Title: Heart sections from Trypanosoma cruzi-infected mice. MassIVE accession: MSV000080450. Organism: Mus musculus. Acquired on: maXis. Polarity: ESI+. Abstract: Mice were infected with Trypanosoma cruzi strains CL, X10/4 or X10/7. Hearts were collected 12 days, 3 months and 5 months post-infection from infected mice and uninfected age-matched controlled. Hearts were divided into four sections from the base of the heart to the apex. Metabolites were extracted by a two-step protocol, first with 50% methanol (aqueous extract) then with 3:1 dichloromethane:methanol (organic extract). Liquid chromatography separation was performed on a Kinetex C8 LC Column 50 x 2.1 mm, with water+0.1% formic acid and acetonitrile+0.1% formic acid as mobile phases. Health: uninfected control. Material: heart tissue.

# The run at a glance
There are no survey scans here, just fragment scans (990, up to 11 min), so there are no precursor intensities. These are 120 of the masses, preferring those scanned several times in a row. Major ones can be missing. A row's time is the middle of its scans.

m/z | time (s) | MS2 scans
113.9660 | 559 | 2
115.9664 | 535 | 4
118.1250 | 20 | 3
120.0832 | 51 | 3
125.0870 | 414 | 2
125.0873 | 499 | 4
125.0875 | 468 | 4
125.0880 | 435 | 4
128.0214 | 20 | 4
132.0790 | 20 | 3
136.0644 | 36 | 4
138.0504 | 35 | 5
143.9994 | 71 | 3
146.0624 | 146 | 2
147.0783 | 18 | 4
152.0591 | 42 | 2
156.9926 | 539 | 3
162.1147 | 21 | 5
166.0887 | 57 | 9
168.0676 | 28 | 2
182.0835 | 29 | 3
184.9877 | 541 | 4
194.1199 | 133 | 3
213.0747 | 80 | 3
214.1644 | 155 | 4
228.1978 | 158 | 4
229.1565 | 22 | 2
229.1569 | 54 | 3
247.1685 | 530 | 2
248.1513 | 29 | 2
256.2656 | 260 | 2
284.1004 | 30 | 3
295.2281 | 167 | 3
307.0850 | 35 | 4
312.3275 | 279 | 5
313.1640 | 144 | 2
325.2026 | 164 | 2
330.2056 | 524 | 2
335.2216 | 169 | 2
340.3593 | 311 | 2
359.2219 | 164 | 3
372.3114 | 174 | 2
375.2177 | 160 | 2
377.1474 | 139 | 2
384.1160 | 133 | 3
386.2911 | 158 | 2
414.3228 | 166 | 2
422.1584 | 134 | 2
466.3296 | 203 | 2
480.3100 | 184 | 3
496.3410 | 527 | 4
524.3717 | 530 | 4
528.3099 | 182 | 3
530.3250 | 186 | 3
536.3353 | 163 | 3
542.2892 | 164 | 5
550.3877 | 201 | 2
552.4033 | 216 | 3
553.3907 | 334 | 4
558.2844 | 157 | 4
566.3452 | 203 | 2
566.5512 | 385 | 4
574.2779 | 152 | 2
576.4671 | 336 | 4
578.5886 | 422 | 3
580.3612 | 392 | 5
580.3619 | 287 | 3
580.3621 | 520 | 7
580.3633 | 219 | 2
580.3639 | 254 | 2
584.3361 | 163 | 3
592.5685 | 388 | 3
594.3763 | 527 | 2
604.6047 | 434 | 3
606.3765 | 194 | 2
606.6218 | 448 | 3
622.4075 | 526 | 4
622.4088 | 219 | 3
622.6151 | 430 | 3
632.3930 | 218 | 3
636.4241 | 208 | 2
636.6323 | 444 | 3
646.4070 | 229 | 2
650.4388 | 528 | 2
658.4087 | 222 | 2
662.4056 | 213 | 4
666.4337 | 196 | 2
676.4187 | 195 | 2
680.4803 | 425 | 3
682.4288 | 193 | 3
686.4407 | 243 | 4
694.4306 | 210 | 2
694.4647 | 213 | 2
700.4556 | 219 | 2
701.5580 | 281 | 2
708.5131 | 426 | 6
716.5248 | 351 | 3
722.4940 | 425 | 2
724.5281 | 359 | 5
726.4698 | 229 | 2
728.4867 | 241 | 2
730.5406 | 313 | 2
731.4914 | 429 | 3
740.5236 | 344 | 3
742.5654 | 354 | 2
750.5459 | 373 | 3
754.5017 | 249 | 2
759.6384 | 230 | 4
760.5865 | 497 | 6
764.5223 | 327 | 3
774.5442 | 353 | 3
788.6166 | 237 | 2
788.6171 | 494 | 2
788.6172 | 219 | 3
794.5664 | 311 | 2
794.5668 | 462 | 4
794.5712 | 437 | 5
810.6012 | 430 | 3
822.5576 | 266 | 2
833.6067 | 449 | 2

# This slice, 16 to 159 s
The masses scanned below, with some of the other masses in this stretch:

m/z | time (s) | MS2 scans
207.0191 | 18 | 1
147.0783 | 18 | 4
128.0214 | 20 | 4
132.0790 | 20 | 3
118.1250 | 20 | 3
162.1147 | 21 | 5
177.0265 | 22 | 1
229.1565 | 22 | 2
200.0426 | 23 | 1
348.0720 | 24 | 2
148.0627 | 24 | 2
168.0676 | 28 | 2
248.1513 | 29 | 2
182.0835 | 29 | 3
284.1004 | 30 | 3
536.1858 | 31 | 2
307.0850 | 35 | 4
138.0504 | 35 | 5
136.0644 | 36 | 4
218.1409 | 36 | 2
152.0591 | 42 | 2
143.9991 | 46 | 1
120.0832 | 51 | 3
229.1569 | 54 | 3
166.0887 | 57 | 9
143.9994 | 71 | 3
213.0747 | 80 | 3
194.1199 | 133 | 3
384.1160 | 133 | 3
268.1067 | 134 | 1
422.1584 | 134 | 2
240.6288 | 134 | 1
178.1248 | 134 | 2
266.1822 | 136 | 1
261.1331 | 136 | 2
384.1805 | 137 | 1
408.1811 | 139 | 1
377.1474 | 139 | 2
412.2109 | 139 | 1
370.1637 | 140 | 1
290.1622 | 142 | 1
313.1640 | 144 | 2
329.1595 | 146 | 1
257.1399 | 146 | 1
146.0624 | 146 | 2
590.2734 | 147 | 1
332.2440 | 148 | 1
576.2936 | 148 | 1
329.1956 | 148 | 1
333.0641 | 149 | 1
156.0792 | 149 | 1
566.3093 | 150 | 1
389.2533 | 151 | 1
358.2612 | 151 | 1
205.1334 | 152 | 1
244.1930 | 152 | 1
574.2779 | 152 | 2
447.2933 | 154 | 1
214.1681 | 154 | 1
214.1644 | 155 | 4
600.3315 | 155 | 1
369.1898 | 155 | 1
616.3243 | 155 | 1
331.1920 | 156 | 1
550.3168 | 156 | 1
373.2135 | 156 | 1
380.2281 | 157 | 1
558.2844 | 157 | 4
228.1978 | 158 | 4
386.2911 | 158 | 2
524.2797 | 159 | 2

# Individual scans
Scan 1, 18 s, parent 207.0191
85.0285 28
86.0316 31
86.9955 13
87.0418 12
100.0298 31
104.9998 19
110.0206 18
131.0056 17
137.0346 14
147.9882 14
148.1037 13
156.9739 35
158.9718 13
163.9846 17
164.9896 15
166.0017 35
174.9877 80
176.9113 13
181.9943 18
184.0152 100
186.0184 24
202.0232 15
No confident match or formula.

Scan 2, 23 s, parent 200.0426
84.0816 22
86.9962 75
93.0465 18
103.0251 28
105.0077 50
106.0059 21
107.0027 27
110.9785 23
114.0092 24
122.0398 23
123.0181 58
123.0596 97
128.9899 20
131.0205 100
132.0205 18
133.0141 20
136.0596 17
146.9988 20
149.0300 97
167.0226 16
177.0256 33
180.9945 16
Not annotated.

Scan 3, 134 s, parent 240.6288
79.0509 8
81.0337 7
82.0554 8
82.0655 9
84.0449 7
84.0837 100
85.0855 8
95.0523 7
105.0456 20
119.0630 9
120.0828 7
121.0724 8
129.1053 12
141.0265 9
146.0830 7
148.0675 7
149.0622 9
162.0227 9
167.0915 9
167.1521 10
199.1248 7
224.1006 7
Unassigned.

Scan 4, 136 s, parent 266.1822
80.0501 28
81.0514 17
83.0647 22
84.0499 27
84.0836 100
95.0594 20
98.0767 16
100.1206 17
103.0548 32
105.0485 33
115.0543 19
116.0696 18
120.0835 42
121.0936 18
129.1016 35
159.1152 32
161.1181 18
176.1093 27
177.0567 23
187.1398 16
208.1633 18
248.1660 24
No confident match or formula.

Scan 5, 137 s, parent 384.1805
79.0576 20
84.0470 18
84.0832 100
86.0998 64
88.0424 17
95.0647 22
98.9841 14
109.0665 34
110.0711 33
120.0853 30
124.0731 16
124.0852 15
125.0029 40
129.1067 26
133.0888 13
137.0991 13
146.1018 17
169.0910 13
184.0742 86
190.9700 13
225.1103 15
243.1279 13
Best ion formula, uncertain: C15H31NO8P+. This scan alone may not settle the call. Much of the strong signal is not assigned to this ion.

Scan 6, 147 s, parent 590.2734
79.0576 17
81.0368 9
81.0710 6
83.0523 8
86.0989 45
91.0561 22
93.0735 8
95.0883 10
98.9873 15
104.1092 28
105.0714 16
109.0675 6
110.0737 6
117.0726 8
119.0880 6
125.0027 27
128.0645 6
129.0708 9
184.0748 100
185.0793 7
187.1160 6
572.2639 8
By mass alone: 129.0708 C10H9+, 81.0710 C6H9+.

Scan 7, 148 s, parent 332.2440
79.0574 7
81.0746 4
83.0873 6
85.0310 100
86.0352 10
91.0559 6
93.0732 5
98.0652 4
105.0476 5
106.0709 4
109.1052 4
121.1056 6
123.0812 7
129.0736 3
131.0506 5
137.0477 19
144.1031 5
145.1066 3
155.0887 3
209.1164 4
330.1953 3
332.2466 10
Composition C17H34NO5+; not identified further. This scan alone may not settle the call. Much of the strong signal is not assigned to this ion.

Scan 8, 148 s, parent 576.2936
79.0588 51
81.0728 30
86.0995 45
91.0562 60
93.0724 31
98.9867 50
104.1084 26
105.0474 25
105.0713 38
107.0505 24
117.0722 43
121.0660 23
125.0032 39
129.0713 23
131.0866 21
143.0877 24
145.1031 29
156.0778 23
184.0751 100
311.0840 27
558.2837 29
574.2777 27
Losses from the precursor: H2O to 558.2837. By mass alone: 131.0866 C10H11+, 121.0660 C8H9O+.

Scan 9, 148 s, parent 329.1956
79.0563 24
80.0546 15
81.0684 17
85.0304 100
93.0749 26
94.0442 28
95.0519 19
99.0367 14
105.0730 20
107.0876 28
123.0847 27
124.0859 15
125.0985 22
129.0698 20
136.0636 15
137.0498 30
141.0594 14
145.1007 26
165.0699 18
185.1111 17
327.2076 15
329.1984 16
By mass alone: 129.0698 C10H9+.

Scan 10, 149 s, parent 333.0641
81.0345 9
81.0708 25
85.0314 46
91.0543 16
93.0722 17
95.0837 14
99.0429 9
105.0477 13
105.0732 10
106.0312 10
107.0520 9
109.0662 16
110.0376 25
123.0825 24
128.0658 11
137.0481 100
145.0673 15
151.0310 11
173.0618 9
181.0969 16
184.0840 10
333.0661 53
By mass alone: 91.0543 C7H7+, 81.0708 C6H9+, 81.0345 C5H5O+.

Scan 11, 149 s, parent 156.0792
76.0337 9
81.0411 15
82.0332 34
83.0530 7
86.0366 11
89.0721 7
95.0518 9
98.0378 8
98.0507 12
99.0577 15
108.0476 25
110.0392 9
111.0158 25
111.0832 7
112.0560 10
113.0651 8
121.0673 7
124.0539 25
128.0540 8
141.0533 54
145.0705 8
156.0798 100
Losses from the precursor: CH4O to 124.0539. By mass alone: 89.0721 C3H9N2O+.

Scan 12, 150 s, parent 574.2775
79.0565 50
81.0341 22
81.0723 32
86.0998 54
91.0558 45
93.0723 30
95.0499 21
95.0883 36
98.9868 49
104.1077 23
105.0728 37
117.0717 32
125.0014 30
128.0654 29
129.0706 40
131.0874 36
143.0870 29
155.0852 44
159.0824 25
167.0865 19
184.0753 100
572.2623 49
By mass alone: 155.0852 C12H11+, 129.0706 C10H9+, 104.1077 C5H14NO+, 95.0499 C6H7O+, 81.0341 C5H5O+.

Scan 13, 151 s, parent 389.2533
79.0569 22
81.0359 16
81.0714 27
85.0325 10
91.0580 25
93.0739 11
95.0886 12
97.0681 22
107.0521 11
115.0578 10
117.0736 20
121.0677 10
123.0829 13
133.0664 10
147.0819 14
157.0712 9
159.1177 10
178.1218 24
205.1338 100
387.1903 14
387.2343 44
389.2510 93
By mass alone: 159.1177 C12H15+.

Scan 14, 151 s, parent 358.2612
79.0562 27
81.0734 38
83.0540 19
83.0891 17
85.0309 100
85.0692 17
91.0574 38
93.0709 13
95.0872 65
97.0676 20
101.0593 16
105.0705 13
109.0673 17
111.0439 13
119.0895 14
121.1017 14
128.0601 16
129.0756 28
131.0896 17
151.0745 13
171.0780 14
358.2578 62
Composition C19H36NO5+; not identified further. This scan alone may not settle the call. Much of the strong signal is not assigned to this ion.

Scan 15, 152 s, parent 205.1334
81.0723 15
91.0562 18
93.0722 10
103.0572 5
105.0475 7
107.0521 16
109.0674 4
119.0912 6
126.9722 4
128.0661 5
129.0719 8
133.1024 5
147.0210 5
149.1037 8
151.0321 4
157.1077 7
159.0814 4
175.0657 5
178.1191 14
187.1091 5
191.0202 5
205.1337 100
Best ion formula, uncertain: C12H17N2O+. This scan alone may not settle the call.

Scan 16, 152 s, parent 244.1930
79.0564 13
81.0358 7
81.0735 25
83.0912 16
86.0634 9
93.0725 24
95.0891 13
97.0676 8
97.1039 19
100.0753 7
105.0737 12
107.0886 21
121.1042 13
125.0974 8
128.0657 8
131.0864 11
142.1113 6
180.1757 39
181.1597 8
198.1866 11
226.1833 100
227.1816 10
Losses from the precursor: H2O to 226.1833, CH2O2 to 198.1866.

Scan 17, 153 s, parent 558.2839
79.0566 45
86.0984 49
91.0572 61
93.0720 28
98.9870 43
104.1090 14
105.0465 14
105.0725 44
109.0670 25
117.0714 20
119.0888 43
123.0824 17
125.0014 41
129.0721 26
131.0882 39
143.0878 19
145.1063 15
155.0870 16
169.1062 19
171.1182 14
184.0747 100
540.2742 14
Losses from the precursor: H2O to 540.2742.

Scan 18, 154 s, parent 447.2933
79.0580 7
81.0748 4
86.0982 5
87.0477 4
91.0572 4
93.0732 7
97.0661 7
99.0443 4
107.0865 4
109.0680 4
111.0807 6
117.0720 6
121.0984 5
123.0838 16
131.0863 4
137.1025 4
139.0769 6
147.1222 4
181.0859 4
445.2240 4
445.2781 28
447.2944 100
By mass alone: 131.0863 C10H11+, 107.0865 C8H11+.

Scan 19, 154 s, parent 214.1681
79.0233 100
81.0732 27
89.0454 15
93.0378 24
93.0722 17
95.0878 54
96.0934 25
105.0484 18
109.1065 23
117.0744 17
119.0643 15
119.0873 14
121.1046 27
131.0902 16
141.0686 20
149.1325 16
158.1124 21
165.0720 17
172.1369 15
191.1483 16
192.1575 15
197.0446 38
By mass alone: 149.1325 C11H17+.

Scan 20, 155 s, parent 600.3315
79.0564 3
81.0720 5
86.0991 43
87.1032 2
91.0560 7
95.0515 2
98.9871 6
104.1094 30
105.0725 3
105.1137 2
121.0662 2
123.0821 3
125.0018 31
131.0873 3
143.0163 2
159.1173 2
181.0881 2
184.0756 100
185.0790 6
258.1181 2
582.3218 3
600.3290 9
Best ion formula, uncertain: C30H51NO9P+. This scan alone may not settle the call. Estimated probability 0.68.

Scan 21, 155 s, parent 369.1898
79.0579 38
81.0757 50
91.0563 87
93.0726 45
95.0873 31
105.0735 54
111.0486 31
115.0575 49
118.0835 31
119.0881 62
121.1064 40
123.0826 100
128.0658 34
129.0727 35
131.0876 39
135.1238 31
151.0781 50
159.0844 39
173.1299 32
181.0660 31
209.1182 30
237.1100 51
Best ion formula, uncertain: C19H29O7+. Much of the strong signal is not assigned to this ion.

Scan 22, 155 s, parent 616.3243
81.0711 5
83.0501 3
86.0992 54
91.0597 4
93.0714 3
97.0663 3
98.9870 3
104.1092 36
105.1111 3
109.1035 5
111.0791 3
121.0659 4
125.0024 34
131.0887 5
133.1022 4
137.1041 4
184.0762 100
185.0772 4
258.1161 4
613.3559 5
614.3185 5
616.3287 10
Composition C30H51NO10P+; not identified further. This scan alone may not settle the call. Estimated probability 0.90.
Possible structures for C30H50NO10P [M+H]+ (probability):
- CCCCCC(O)C=CC1C(=O)C=CC1CC=CCCCC(=O)OC(COC(C)=O)COP(=O)([O-])OCC[N+](C)(C)C, p=5%
- CCCCCC(O)C=CC1C(=O)C=CC1CC=CCCCC(=O)OCC(COP(=O)([O-])OCC[N+](C)(C)C)OC(C)=O, p=5%
- other, p=90%
Fragment ions:
- 133.1022 C10H13+
- 616.3287 precursor

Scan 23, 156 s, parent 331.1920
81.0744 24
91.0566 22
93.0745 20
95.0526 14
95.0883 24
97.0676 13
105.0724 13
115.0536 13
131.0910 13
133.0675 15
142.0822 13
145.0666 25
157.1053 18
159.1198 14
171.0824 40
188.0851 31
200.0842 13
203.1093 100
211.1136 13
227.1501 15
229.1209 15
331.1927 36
Composition C20H27O4+; not identified further. This scan alone may not settle the call. Much of the strong signal is not assigned to this ion.

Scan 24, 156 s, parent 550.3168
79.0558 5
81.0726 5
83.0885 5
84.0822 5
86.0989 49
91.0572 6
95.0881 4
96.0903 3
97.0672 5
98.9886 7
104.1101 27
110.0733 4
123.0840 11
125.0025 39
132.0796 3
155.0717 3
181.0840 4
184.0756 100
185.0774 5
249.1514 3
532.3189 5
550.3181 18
Best ion formula, uncertain: C26H49NO9P+. Estimated probability 0.55. Class: Glycerophospholipids.

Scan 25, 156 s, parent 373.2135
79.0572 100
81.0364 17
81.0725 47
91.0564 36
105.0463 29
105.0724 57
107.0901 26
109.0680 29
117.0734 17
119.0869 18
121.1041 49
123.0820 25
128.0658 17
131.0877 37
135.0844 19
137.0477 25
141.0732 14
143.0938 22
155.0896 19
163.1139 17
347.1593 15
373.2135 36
Unknown.

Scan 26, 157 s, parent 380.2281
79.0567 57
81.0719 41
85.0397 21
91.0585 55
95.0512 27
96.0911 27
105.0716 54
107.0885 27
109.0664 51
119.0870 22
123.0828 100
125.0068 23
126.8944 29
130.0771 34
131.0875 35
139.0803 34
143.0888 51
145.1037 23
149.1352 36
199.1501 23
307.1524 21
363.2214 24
Best ion formula, uncertain: C17H34NO8+. This scan alone may not settle the call. Much of the strong signal is not assigned to this ion.

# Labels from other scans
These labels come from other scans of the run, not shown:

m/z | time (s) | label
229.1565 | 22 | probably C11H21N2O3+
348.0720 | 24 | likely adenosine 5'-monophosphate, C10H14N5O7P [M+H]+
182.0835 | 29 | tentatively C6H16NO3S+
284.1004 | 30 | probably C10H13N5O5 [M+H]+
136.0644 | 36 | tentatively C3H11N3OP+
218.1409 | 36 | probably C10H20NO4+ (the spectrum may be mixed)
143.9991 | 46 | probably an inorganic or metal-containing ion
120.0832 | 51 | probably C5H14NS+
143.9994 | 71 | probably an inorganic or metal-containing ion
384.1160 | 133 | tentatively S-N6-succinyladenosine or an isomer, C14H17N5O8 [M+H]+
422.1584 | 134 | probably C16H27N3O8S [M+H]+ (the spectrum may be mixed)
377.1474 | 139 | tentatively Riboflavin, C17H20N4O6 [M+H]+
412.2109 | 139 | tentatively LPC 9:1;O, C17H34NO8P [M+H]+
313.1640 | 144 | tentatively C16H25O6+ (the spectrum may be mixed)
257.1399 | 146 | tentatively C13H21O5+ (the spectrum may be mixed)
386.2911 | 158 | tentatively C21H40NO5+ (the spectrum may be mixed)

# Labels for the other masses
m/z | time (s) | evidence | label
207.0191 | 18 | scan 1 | unknown
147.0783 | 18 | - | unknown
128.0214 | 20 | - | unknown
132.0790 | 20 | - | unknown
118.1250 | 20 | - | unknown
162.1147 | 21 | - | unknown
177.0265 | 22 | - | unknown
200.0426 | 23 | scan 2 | unknown
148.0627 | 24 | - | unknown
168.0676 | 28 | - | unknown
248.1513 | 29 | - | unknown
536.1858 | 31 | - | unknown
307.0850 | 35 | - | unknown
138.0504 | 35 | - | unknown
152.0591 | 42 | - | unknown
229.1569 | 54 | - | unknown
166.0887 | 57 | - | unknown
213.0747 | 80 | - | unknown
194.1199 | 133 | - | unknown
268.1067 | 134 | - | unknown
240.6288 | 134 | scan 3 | unknown
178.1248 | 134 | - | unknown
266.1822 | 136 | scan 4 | unknown
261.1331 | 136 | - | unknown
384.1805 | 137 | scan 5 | tentatively C15H31NO8P+ (the spectrum may be mixed)
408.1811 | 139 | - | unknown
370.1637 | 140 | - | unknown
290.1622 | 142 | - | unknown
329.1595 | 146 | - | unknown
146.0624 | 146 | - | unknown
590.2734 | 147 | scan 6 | unknown
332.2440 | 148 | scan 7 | probably C17H34NO5+ (the spectrum may be mixed)
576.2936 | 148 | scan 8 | unknown
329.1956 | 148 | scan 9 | unknown
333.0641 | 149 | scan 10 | unknown
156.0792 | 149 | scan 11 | unknown
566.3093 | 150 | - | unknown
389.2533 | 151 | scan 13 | unknown
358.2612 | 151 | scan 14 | probably C19H36NO5+ (the spectrum may be mixed)
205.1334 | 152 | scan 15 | tentatively C12H17N2O+
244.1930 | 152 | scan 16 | unknown
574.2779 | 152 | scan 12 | unknown
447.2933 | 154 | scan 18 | unknown
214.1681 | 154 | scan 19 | unknown
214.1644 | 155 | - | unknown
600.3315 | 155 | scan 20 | tentatively C30H51NO9P+
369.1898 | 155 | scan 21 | tentatively C19H29O7+ (the spectrum may be mixed)
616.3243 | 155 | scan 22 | probably C30H51NO10P+
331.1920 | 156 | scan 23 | probably C20H27O4+ (the spectrum may be mixed)
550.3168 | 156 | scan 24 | tentatively C26H49NO9P+
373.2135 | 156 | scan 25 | unknown
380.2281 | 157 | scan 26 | tentatively C17H34NO8+ (the spectrum may be mixed)
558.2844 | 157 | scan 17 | unknown
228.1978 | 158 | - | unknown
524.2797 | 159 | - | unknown